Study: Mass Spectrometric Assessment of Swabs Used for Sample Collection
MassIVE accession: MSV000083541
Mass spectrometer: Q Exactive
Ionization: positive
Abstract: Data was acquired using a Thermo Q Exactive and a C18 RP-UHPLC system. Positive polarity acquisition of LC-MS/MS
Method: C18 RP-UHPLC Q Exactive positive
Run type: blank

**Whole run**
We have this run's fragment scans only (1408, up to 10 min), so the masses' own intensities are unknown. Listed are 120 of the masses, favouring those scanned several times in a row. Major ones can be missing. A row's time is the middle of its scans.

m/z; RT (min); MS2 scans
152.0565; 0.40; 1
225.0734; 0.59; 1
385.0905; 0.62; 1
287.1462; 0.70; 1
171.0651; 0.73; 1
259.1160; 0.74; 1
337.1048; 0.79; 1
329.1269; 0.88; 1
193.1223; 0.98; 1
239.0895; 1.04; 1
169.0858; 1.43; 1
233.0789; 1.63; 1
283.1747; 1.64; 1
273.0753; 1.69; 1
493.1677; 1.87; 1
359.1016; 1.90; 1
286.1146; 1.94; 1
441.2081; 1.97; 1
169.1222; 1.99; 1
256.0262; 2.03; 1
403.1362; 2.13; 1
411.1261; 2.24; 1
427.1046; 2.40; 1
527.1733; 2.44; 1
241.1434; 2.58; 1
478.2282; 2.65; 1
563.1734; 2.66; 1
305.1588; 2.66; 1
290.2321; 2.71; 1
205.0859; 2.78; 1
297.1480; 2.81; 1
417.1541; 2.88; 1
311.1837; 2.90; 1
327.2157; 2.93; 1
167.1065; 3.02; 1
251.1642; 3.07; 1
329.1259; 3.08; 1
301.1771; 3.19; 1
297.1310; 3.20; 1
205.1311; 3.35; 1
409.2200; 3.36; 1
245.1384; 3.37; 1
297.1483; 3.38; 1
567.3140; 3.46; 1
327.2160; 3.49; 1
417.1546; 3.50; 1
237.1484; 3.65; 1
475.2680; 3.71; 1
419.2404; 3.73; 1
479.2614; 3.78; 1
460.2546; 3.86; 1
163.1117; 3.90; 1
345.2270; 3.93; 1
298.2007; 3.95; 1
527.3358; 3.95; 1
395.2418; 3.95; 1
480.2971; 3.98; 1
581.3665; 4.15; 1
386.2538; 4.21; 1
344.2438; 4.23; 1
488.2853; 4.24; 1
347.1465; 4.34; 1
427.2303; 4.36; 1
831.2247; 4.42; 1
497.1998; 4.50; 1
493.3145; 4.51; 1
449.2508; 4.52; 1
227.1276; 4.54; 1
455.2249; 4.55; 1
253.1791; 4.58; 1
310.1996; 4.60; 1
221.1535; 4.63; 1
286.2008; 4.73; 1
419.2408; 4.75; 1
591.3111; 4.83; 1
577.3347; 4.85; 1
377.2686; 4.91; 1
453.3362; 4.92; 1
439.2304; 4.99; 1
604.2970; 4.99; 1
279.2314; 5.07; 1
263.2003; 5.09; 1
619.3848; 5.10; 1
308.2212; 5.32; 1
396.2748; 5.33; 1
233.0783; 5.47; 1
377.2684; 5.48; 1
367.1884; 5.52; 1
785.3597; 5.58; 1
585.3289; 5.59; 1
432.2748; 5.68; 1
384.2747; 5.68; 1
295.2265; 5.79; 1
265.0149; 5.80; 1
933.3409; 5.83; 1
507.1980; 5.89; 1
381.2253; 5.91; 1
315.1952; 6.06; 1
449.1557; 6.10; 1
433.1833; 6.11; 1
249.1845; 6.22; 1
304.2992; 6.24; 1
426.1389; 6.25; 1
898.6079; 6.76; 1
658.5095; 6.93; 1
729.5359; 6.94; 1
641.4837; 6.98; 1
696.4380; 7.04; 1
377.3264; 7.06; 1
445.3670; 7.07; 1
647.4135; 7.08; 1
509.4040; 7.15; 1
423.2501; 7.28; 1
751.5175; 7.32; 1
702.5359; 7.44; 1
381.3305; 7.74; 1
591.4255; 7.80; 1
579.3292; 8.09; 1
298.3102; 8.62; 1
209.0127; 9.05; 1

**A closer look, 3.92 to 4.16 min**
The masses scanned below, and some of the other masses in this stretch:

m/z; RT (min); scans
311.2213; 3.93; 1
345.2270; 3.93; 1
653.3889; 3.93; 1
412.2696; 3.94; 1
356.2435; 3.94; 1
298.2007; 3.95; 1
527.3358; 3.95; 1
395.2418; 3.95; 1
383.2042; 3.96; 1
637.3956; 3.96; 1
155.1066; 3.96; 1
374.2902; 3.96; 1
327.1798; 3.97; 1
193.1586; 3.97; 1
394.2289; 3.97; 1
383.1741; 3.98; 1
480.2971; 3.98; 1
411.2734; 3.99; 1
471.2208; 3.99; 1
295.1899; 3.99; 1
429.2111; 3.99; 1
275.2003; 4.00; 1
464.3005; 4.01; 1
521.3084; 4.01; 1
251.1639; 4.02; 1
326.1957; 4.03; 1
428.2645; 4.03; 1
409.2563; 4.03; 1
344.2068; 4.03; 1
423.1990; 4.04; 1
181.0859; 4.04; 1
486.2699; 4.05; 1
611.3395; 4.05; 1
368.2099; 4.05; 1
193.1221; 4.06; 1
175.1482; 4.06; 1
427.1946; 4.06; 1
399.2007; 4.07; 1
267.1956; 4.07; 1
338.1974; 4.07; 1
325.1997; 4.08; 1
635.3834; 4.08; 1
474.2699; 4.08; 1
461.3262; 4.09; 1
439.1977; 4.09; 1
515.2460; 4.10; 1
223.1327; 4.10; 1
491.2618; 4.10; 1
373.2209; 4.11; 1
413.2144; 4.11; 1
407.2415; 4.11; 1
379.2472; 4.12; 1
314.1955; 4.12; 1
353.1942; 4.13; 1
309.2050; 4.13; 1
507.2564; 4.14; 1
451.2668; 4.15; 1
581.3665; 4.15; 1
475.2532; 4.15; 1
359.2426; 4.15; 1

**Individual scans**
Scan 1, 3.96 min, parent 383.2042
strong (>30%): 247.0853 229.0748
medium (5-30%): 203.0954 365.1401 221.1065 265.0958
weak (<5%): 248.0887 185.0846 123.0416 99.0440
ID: Best ion formula, uncertain: C18H32NaO7+. The call may need more than this one scan. Some main peaks are unassigned, so the spectrum may be mixed.

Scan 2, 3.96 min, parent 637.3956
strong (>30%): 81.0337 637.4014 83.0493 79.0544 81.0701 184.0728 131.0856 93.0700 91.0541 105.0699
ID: Candidate ion formulas, none certain: C35H57O10+ 0.27. Low-mass fragments fit 131.0856 C10H11+, 105.0699 C8H9+, 93.0700 C7H9+, 91.0541 C7H7+, 83.0493 C5H7O+, 81.0701 C6H9+, 81.0337 C5H5O+, 79.0544 C6H7+. Often a marker: 91.0541 (benzyl or tropylium); isomers are possible.

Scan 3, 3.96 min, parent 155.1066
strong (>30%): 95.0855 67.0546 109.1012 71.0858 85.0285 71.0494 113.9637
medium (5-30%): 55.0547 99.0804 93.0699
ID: Composition C9H15O2+; not identified further.
Peaks: 55.0547 C4H7+ | 67.0546 C5H7+ (C4H8O2 lost) | 71.0494 C4H7O+ (C5H8O lost) | 71.0858 C5H11+ (C4H4O2 lost) | 85.0285 C4H5O2+ (C5H10 lost) | 93.0699 C7H9+ (C2H6O2 lost) | 95.0855 C7H11+ (C2H4O2 lost) | 99.0804 C6H11O+ (C3H4O lost) | 109.1012 C8H13+ (CH2O2 lost)

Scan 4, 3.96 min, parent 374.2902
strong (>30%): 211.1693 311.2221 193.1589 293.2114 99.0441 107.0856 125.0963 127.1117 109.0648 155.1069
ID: Best ion formula, uncertain: C20H40NO5+. The call may need more than this one scan.
Peaks: 99.0441 C5H7O2+ | 107.0856 C8H11+ | 109.0648 C7H9O+ | 127.1117 C8H15O+ | 155.1069 C9H15O2+ | 193.1589 C13H21O+ | 211.1693 C13H23O2+ | 293.2114 C18H29O3+ | 311.2221 C18H31O4+

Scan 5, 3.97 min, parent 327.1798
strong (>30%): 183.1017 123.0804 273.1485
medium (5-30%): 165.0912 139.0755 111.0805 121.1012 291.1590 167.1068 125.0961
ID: Composition C17H27O6+; not identified further.
Peaks: 111.0805 C7H11O+ | 139.0755 C8H11O2+ | 165.0912 C10H13O2+ | 167.1068 C10H15O2+ | 183.1017 C10H15O3+ | 273.1485 C17H21O3+ (3 H2O lost) | 291.1590 C17H23O4+ (2 H2O lost)

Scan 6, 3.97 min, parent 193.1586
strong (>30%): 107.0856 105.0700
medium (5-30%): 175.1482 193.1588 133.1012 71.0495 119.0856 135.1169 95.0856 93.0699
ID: Composition C13H21O+; not identified further.
Peaks: 71.0495 C4H7O+ | 93.0699 C7H9+ | 95.0856 C7H11+ (C6H10O lost) | 105.0700 C8H9+ (C5H12O lost) | 107.0856 C8H11+ (C5H10O lost) | 119.0856 C9H11+ (C4H10O lost) | 133.1012 C10H13+ (C3H8O lost) | 135.1169 C10H15+ (C3H6O lost) | 175.1482 C13H19+ (H2O lost) | 193.1588 C13H21O+ (precursor)

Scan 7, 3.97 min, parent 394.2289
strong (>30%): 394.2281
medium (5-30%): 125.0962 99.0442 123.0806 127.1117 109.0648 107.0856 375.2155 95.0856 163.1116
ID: Low-mass fragments fit 163.1116 C11H15O+, 127.1117 C8H15O+, 109.0648 C7H9O+, 107.0856 C8H11+, 99.0442 C5H7O2+, 95.0856 C7H11+.

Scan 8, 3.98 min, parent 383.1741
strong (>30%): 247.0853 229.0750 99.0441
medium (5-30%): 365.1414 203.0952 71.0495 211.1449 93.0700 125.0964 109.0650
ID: Candidate ion formulas, none certain: C17H27N4O4S+ 0.62. Top candidate: [M+H]+ of C17H26N4O4S. Under C17H27N4O4S+: fragments: 247.0853 C8H15N4O3S+, 229.0750 C8H13N4O2S+, 211.1449 C11H19N2O2+, 109.0650 C7H9O+, 99.0441 C5H7O2+, 93.0700 C7H9+, 71.0495 C4H7O+.

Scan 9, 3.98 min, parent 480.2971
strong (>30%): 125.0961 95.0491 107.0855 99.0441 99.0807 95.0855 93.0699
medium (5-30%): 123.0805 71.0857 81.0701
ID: Candidate ion formulas, none certain: C26H42NO7+ 0.15. Low-mass fragments fit 107.0855 C8H11+, 99.0807 C6H11O+, 99.0441 C5H7O2+, 95.0855 C7H11+, 95.0491 C6H7O+, 93.0699 C7H9+, 81.0701 C6H9+, 71.0857 C5H11+.

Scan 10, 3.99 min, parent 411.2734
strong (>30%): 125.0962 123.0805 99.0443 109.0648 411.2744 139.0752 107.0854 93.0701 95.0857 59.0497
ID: Composition C23H39O6+; not identified further.
Peaks: 59.0497 C3H7O+ | 93.0701 C7H9+ | 95.0857 C7H11+ | 99.0443 C5H7O2+ | 107.0854 C8H11+ | 109.0648 C7H9O+ | 139.0752 C8H11O2+ | 411.2744 C23H39O6+ (precursor)

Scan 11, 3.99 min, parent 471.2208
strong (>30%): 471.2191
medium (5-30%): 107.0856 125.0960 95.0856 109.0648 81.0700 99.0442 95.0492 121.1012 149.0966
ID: Low-mass fragments fit 149.0966 C10H13O+, 109.0648 C7H9O+, 107.0856 C8H11+, 99.0442 C5H7O2+, 95.0856 C7H11+, 95.0492 C6H7O+, 81.0700 C6H9+.

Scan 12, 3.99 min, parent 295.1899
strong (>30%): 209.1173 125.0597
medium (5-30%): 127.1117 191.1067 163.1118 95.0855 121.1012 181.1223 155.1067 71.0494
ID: Ion C17H27O4+, likely [M+H]+ of C17H26O4; structure open.
Peaks: 71.0494 C4H7O+ | 95.0855 C7H11+ | 125.0597 C7H9O2+ | 127.1117 C8H15O+ | 155.1067 C9H15O2+ | 163.1118 C11H15O+ | 181.1223 C11H17O2+ | 191.1067 C12H15O2+ | 209.1173 C12H17O3+ (C5H10O lost)

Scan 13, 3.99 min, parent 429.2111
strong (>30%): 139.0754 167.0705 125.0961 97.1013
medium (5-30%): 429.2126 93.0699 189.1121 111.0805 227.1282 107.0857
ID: Composition C21H33O9+; not identified further.
Peaks: 93.0699 C7H9+ | 97.1013 C7H13+ | 107.0857 C8H11+ | 111.0805 C7H11O+ | 139.0754 C8H11O2+ | 167.0705 C9H11O3+ | 189.1121 C9H17O4+ | 227.1282 C12H19O4+ | 429.2126 C21H33O9+ (precursor)

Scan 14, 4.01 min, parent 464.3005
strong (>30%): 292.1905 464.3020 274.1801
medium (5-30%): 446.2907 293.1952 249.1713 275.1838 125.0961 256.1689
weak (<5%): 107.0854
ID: Composition C26H42NO6+; not identified further.
Peaks: 256.1689 C17H22NO+ | 274.1801 C17H24NO2+ | 292.1905 C17H26NO3+ | 446.2907 C26H40NO5+ (H2O lost) | 464.3020 C26H42NO6+ (precursor)

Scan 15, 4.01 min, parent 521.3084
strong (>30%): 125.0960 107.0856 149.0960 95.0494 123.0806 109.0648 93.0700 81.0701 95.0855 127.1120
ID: Candidate ion formulas, none certain: C29H45O8+ 0.25. Low-mass fragments fit 149.0960 C10H13O+, 127.1120 C8H15O+, 109.0648 C7H9O+, 107.0856 C8H11+, 95.0855 C7H11+, 95.0494 C6H7O+, 93.0700 C7H9+, 81.0701 C6H9+.

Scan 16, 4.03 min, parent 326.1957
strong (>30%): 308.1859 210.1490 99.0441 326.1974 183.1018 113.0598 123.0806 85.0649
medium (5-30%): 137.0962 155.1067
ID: Best ion formula, uncertain: C17H28NO5+.
Peaks: 85.0649 C5H9O+ | 99.0441 C5H7O2+ | 113.0598 C6H9O2+ | 137.0962 C9H13O+ | 155.1067 C9H15O2+ | 183.1018 C10H15O3+ | 210.1490 C12H20NO2+ | 308.1859 C17H26NO4+ (H2O lost) | 326.1974 C17H28NO5+ (precursor)

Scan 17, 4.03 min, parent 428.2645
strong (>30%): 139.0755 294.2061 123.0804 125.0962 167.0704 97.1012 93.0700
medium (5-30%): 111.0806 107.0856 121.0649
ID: Best ion formula, uncertain: C22H38NO7+.
Peaks: 93.0700 C7H9+ | 97.1012 C7H13+ | 107.0856 C8H11+ | 111.0806 C7H11O+ | 121.0649 C8H9O+ | 139.0755 C8H11O2+ | 167.0704 C9H11O3+ | 294.2061 C17H28NO3+

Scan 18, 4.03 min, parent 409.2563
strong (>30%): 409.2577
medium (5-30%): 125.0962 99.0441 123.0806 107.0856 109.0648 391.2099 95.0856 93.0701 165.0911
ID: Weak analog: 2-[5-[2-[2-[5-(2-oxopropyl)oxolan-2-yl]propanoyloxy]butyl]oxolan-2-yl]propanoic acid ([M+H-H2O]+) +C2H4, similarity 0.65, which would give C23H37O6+. Low-mass fragments fit 109.0648 C7H9O+, 107.0856 C8H11+, 99.0441 C5H7O2+, 95.0856 C7H11+, 93.0701 C7H9+.

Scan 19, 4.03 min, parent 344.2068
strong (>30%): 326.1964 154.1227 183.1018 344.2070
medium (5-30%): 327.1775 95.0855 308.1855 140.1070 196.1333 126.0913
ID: Composition C17H30NO6+; not identified further.
Peaks: 95.0855 C7H11+ | 126.0913 C7H12NO+ | 140.1070 C8H14NO+ | 154.1227 C9H16NO+ | 183.1018 C10H15O3+ | 196.1333 C11H18NO2+ | 308.1855 C17H26NO4+ (2 H2O lost) | 326.1964 C17H28NO5+ (H2O lost) | 344.2070 C17H30NO6+ (precursor)

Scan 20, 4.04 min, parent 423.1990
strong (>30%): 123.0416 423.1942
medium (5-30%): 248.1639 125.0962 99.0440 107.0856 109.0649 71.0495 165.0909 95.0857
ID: Composition C20H32NaO8+; not identified further. This ion alone may not settle the call.
Peaks: 71.0495 C4H7O+ | 95.0857 C7H11+ | 99.0440 C5H7O2+ | 107.0856 C8H11+ | 109.0649 C7H9O+ | 123.0416 C5H8NaO2+ | 165.0909 C10H13O2+ | 423.1942 C20H32NaO8+ (precursor)

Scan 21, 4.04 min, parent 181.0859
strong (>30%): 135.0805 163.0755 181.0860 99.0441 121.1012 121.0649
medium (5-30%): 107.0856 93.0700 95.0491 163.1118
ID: Composition C10H13O3+; not identified further.
Peaks: 93.0700 C7H9+ (C3H4O3 lost) | 95.0491 C6H7O+ (C4H6O2 lost) | 99.0441 C5H7O2+ (C5H6O lost) | 107.0856 C8H11+ (C2H2O3 lost) | 121.0649 C8H9O+ (C2H4O2 lost) | 163.0755 C10H11O2+ (H2O lost) | 181.0860 C10H13O3+ (precursor)

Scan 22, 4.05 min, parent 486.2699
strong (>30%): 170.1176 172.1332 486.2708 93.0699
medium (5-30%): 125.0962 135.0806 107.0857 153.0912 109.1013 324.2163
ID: Candidate ion formulas, none certain: C24H40NO9+ 0.75. Under C24H40NO9+: fragments: 324.2163 C18H30NO4+, 172.1332 C9H18NO2+, 170.1176 C9H16NO2+, 153.0912 C9H13O2+, 109.1013 C8H13+, 107.0857 C8H11+, 93.0699 C7H9+. Mass differences fit C6H10O5 to 324.2163.

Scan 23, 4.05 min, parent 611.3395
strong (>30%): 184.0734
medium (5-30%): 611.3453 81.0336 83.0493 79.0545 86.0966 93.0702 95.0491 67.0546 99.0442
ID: Candidate ion formulas, none certain: C32H51O11+ 0.08. Low-mass fragments fit 99.0442 C5H7O2+, 95.0491 C6H7O+, 93.0702 C7H9+, 86.0966 C5H12N+, 83.0493 C5H7O+, 81.0336 C5H5O+, 79.0545 C6H7+, 67.0546 C5H7+.

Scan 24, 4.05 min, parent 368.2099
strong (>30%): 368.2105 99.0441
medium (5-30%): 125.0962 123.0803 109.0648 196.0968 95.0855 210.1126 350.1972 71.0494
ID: Candidate ion formulas, none certain: C16H34NO6S+ 0.52; C19H31ClN3O2+ 0.23. Top candidate: [M+H]+ of C16H33NO6S. Under C16H34NO6S+: assigned ions: 196.0968 C10H14NO3+, 109.0648 C7H9O+, 99.0441 C5H7O2+, 95.0855 C7H11+, 71.0494 C4H7O+.

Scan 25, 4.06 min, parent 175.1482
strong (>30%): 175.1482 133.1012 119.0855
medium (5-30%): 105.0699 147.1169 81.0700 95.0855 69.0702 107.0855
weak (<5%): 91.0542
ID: Composition C13H19+; not identified further.
Structure candidates for C13H20O [M+H-H2O]+, most likely first: 2,5,5-trimethyl-1,3,6,7-tetrahydronaphthalen-2-ol, CC1(O)CC=C2C(=CCCC2(C)C)C1 0.12 | CC1=CC2=CC(O)CC(C)(C)C2CC1 (in silico) 0.03 | not listed 0.85
Peaks: 69.0702 C5H9+ | 81.0700 C6H9+ (C7H10 lost) | 91.0542 C7H7+ (C6H12 lost) | 95.0855 C7H11+ (C6H8 lost) | 105.0699 C8H9+ (C5H10 lost) | 107.0855 C8H11+ (C5H8 lost) | 119.0855 C9H11+ (C4H8 lost) | 133.1012 C10H13+ (C3H6 lost) | 147.1169 C11H15+ (C2H4 lost) | 175.1482 C13H19+ (precursor)

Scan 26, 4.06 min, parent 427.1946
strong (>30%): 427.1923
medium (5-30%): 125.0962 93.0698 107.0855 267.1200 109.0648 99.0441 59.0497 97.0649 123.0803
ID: Best ion formula, uncertain: C19H32NaO9+. This scan alone may not settle the call.
Peaks: 59.0497 C3H7O+ | 93.0698 C7H9+ | 97.0649 C6H9O+ | 99.0441 C5H7O2+ | 107.0855 C8H11+ | 109.0648 C7H9O+ | 267.1200 C12H20NaO5+ | 427.1923 C19H32NaO9+ (precursor)

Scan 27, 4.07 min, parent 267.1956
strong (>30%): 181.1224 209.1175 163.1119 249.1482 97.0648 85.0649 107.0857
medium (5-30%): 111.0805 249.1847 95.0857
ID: Composition C16H27O3+; not identified further.
Peaks: 85.0649 C5H9O+ | 95.0857 C7H11+ | 97.0648 C6H9O+ | 107.0857 C8H11+ | 111.0805 C7H11O+ | 163.1119 C11H15O+ | 181.1224 C11H17O2+ (C5H10O lost) | 209.1175 C12H17O3+ (C4H10 lost) | 249.1847 C16H25O2+ (H2O lost)

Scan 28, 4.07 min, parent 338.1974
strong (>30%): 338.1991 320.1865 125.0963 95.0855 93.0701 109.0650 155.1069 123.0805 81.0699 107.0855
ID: Mass differences fit H2O to 320.1865. Low-mass fragments fit 155.1069 C9H15O2+, 109.0650 C7H9O+, 107.0855 C8H11+, 95.0855 C7H11+, 93.0701 C7H9+, 81.0699 C6H9+.

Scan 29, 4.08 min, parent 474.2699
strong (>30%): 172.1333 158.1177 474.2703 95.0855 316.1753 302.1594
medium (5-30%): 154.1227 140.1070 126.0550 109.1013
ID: Formula only (level 4): ion C23H40NO9+; adduct uncertain.
Peaks: 95.0855 C7H11+ | 109.1013 C8H13+ | 126.0550 C6H8NO2+ | 140.1070 C8H14NO+ | 154.1227 C9H16NO+ | 158.1177 C8H16NO2+ | 172.1333 C9H18NO2+ | 302.1594 C14H24NO6+ | 316.1753 C15H26NO6+ | 474.2703 C23H40NO9+ (precursor)

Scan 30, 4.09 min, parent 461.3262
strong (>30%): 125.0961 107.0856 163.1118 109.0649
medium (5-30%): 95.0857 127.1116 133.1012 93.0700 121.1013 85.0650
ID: Composition C28H45O5+; not identified further.
Peaks: 85.0650 C5H9O+ | 93.0700 C7H9+ | 95.0857 C7H11+ | 107.0856 C8H11+ | 109.0649 C7H9O+ | 127.1116 C8H15O+ | 133.1012 C10H13+ | 163.1118 C11H15O+

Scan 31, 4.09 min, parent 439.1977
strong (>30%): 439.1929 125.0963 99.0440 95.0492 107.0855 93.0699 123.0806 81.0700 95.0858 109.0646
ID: Candidate ion formulas, none certain: C23H27N4O5+ 0.25. Low-mass fragments fit 109.0646 C7H9O+, 107.0855 C8H11+, 99.0440 C5H7O2+, 95.0858 C7H11+, 95.0492 C6H7O+, 93.0699 C7H9+, 81.0700 C6H9+.

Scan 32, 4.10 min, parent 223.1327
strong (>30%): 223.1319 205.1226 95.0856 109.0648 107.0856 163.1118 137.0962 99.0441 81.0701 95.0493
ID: Composition C13H19O3+; not identified further.
Peaks: 81.0701 C6H9+ | 95.0493 C6H7O+ | 95.0856 C7H11+ | 99.0441 C5H7O2+ | 107.0856 C8H11+ | 109.0648 C7H9O+ | 137.0962 C9H13O+ (C4H6O2 lost) | 163.1118 C11H15O+ (C2H4O2 lost) | 205.1226 C13H17O2+ (H2O lost) | 223.1319 C13H19O3+ (precursor)

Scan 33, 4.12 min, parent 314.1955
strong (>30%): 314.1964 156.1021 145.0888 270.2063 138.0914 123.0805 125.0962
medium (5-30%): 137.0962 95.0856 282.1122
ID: Best ion formula, uncertain: C16H28NO5+.
Peaks: 95.0856 C7H11+ | 137.0962 C9H13O+ | 138.0914 C8H12NO+ | 145.0888 C10H11N+• | 156.1021 C8H14NO2+ | 270.2063 C15H28NO3+ (CO2 lost) | 314.1964 C16H28NO5+ (precursor)

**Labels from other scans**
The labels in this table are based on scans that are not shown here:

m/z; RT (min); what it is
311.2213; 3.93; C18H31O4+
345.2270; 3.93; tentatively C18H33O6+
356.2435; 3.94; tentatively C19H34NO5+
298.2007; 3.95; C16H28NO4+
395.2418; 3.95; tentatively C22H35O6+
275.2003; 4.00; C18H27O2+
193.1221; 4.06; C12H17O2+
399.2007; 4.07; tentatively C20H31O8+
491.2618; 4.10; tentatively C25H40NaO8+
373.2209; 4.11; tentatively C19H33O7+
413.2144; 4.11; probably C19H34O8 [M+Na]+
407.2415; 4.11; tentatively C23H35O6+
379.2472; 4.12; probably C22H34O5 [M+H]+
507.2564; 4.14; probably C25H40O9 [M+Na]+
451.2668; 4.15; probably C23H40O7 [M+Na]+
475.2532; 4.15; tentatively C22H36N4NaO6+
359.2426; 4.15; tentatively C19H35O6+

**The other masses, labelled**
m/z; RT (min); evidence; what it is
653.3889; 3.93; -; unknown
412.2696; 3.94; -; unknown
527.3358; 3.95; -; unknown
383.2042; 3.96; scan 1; tentatively C18H32NaO7+ (the spectrum may be mixed)
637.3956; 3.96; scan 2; unknown
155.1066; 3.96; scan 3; C9H15O2+
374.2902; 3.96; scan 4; tentatively C20H40NO5+
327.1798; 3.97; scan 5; C17H27O6+
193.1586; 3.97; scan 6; C13H21O+
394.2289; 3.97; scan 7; unknown
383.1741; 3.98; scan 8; unknown
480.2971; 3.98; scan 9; unknown
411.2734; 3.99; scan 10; C23H39O6+
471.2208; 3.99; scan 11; unknown
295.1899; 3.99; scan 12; probably C17H26O4 [M+H]+
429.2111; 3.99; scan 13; C21H33O9+
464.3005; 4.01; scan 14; C26H42NO6+
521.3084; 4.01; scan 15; unknown
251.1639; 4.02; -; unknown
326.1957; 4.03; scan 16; tentatively C17H28NO5+
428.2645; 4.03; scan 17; tentatively C22H38NO7+
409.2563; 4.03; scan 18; unknown
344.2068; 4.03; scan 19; C17H30NO6+
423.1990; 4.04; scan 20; probably C20H32NaO8+
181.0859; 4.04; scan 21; C10H13O3+
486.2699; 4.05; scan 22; unknown
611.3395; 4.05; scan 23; unknown
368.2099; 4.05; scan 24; unknown
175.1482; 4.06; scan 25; C13H19+
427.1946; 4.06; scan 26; tentatively C19H32NaO9+
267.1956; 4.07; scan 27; C16H27O3+
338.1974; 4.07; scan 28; unknown
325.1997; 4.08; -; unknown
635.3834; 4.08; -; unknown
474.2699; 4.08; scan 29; C23H40NO9+
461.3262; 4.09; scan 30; C28H45O5+
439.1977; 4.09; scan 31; unknown
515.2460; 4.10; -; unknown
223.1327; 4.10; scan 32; C13H19O3+
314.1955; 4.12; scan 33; tentatively C16H28NO5+
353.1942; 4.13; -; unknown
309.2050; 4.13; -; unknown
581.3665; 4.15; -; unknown